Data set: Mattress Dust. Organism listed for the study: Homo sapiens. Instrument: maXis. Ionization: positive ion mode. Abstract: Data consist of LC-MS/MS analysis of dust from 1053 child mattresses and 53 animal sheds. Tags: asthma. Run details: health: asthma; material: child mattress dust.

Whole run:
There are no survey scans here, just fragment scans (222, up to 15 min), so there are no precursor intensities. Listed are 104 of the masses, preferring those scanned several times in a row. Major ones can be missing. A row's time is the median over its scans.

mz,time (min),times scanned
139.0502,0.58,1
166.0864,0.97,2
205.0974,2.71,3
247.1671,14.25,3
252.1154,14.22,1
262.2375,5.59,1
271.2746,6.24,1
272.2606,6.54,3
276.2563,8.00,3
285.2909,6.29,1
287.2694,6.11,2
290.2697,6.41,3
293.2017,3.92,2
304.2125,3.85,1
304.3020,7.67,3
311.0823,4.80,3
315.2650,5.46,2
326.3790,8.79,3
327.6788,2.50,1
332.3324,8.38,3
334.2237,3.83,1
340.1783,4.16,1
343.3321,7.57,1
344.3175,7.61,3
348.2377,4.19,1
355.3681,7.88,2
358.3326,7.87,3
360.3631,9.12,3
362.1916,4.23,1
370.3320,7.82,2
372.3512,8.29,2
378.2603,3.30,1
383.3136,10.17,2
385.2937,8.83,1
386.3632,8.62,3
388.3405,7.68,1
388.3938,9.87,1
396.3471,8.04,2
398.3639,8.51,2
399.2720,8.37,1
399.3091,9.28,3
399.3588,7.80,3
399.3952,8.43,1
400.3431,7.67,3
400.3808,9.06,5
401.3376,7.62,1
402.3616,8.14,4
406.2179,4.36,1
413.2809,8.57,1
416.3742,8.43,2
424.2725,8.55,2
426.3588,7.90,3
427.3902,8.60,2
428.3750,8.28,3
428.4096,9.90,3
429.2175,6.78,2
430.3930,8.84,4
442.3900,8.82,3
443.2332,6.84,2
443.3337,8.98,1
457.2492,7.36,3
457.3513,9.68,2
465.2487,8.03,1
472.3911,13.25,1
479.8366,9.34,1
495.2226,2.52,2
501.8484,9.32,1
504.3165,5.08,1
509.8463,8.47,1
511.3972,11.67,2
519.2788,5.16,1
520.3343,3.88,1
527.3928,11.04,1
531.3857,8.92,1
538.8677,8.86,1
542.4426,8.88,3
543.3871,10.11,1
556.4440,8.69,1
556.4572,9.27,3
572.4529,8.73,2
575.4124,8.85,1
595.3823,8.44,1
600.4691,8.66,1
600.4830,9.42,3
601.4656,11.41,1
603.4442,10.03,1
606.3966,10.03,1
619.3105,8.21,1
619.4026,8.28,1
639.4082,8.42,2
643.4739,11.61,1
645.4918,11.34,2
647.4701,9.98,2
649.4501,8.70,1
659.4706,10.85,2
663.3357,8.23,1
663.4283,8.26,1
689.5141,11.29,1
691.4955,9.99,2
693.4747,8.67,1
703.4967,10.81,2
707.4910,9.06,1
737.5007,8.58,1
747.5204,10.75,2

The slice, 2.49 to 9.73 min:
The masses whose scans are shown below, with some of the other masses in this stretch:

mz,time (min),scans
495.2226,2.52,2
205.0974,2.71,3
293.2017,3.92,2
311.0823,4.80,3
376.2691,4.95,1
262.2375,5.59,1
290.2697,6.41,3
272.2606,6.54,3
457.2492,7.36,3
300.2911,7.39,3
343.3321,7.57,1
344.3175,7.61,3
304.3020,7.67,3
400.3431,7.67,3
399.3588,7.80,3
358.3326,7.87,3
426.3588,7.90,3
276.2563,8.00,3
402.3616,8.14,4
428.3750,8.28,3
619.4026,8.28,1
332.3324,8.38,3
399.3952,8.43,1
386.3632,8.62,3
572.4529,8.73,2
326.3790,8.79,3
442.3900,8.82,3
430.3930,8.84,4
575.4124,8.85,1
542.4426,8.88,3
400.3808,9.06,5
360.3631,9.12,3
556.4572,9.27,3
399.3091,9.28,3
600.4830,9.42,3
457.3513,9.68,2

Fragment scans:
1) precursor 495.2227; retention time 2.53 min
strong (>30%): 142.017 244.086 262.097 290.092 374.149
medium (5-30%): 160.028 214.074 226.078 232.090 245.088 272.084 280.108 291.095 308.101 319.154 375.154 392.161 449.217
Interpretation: Tentative formulas, best first: C26H31N4O6+, score 0.09. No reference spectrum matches.

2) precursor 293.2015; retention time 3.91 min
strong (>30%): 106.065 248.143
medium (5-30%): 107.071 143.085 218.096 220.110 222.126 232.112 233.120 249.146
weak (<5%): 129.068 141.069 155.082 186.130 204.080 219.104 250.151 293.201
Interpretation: Best structure, with high confidence: Dimethindene, CC(C1=C(CCN(C)C)Cc2ccccc21)c1ccccn1 (C20H24N2, [M+H]+). Confidence 0.99. Class: Indenes and isoindenes.
Fragment ions:
106.065 = C7H8N+ (*C(C)c1ccccn1)
143.085 = C11H11+
220.110 = C16H14N+ (*C1=C(C(C)c2ccccn2)c2ccccc2C1)
222.126 = C16H16N+ (*C1=C(C(C)c2ccccn2)c2ccccc2C1)
248.143 = C18H18N+ (C2H7N lost)
293.201 = C20H25N2+ precursor
Ranked candidates for C20H24N2 [M+H]+:
Dimethindene, CC(C1=C(CCN(C)C)Cc2ccccc21)c1ccccn1 99%
not listed 1%

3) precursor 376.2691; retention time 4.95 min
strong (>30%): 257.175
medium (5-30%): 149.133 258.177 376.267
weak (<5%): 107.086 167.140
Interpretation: Small ions: 149.133 C11H17+. Tentative formulas, best first: C19H38NO6+, score 0.50. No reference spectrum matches.

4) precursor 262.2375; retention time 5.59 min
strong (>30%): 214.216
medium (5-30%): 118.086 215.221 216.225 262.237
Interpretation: Tentative composition C14H32NO3+. Confidence 0.69.
Fragment ions:
118.086 = C5H12NO2+
214.216 = C13H28NO+ (CH4O2 lost)
262.237 = C14H32NO3+ precursor

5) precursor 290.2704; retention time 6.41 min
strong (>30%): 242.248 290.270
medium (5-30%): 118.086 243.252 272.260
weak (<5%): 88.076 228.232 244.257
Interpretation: C16H36NO3+; most likely C16H35NO3 as [M+H]+. No structure assigned. Confidence 0.81.
Fragment ions:
118.086 = C5H12NO2+
242.248 = C15H32NO+ (CH4O2 lost)
272.260 = C16H34NO2+ (H2O lost)
290.270 = C16H36NO3+ precursor
Ranked candidates for C16H35NO3 [M+H]+:
N,N-bis(2-hydroxyethyl)dodecan-1-amine oxide, CCCCCCCCCCCC[N+]([O-])(CCO)CCO 46%
not listed 54%

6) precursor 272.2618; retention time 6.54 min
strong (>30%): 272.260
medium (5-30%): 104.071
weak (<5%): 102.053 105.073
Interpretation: The ion is C16H34NO2+. Confidence 1.00.
Fragment ions:
102.053 = C4H8NO2+
104.071 = C4H10NO2+
272.260 = C16H34NO2+ precursor

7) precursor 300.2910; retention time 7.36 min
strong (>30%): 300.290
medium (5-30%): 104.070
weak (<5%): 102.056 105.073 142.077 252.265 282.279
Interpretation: The ion is C18H38NO2+. Confidence 1.00. Class: Carboxylic acids and derivatives.
Fragment ions:
102.056 = C4H8NO2+
104.070 = C4H10NO2+
282.279 = C18H36NO+ (H2O lost)
300.290 = C18H38NO2+ precursor

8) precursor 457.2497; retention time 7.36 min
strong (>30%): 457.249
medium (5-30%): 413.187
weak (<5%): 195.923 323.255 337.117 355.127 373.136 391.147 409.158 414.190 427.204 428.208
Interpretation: The ion is C29H33N2O3+. Confidence 0.96.
Fragment ions:
413.187 = C26H25N2O3+ (C3H8 lost)
427.204 = C27H27N2O3+ (C2H6 lost)
457.249 = C29H33N2O3+ precursor
Ranked candidates:
CCN(CC)c1ccc2c(-c3ccccc3C(=O)OC)c3ccc(=[N+](CC)CC)cc-3oc2c1 as [M]+ 21%
CCN(CC)c1ccc2c(c1)Oc1cc(C)c(N(CC)CC)cc1C21OC(=O)c2ccccc21 as [M+H]+ 3%
not listed 76%

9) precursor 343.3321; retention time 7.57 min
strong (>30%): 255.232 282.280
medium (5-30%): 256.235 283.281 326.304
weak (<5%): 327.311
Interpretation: C20H43N2O2+; most likely C20H42N2O2 as [M+H]+. No structure assigned. Confidence 0.99.
Fragment ions:
255.232 = C16H31O2+ (C4H12N2 lost)
282.280 = C18H36NO+ (C2H7NO lost)
326.304 = C20H40NO2+ (NH3 lost)
Ranked candidates for C20H42N2O2 [M+H]+:
CCCCCCCCCCCCCCCC(=O)N(CCN)CCO (in silico) 13%
N-[2-(2-hydroxyethylamino)ethyl]hexadecanamide, CCCCCCCCCCCCCCCC(=O)NCCNCCO 5%
not listed 82%

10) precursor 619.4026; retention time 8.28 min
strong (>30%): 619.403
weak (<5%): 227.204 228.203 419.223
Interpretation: Tentative composition C30H60NaO11+. A better scan would help confirm this.

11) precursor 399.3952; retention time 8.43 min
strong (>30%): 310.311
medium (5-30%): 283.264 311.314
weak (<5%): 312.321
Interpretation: C24H51N2O2+; most likely C24H51N2O2 as [M]+. No structure assigned. Confidence 0.82.
Fragment ions:
283.264 = C18H35O2+
310.311 = C20H40NO+ (C4H11NO lost)
Ranked candidates:
2-hydroxyethyl-dimethyl-[2-(octadecanoylamino)ethyl]azanium, CCCCCCCCCCCCCCCCCC(=O)NCC[N+](C)(C)CCO as [M]+ 12%
CCCCCCCCCCCCCCCCC(=O)NCCC[N+](C)(C)CCO as [M]+ 11%
N-[2-[ethyl(2-hydroxyethyl)amino]ethyl]octadecanamide, CCCCCCCCCCCCCCCCCC(=O)NCCN(CC)CCO as [M+H]+ 3%
not listed 74%

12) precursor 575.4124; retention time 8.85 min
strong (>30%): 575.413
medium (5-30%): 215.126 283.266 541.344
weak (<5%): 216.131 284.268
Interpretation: C29H60NaO9+; most likely C29H60O9 as [M+Na]+. No structure assigned. Another ion of the same compound would help confirm this. Confidence 0.92.
Fragment ions:
283.266 = C18H35O2+
575.413 = C29H60NaO9+ precursor

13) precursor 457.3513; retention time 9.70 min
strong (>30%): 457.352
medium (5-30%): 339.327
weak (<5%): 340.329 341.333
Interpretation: C24H50NaO6+; most likely C24H50O6 as [M+Na]+. No structure assigned. Another ion of the same compound would help confirm this. Confidence 0.93.
Fragment ions:
339.327 = C22H43O2+
457.352 = C24H50NaO6+ precursor

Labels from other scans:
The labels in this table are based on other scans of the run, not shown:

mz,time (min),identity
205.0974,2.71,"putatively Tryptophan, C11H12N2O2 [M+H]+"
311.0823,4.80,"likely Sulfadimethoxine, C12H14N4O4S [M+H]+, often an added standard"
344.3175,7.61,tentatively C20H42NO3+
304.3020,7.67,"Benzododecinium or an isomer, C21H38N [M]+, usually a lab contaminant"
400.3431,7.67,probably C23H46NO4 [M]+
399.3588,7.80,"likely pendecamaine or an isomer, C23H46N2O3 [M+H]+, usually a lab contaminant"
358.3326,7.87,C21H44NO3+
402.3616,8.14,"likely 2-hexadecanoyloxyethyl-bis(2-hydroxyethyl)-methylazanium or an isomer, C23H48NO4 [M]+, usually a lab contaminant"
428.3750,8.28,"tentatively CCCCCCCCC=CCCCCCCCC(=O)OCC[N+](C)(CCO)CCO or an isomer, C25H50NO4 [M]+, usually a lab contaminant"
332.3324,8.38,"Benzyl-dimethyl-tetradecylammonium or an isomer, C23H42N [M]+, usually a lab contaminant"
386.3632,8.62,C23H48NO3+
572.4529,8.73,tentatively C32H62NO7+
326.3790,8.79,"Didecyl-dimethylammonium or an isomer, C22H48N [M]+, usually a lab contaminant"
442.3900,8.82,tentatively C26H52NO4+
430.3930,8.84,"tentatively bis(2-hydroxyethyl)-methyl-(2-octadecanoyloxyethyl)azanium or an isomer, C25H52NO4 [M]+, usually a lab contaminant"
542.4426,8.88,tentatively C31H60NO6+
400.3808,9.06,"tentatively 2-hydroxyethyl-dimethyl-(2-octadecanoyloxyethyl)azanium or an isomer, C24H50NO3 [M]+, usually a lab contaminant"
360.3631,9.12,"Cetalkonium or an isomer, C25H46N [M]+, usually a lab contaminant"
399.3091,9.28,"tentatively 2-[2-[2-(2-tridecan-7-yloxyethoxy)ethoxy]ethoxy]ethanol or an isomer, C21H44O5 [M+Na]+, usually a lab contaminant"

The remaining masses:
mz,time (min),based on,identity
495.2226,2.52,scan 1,unassigned
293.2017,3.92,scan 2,"Dimethindene, C20H24N2 [M+H]+"
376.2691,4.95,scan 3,unassigned
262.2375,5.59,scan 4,tentatively C14H32NO3+
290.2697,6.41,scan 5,probably C16H35NO3 [M+H]+
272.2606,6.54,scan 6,C16H34NO2+
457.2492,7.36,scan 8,C29H33N2O3+
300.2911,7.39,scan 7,C18H38NO2+
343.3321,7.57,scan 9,probably C20H42N2O2 [M+H]+
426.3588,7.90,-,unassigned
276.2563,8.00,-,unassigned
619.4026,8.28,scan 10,tentatively C30H60NaO11+
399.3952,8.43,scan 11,probably C24H51N2O2 [M]+
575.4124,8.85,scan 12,probably C29H60O9 [M+Na]+
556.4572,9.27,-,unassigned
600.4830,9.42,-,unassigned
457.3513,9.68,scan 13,probably C24H50O6 [M+Na]+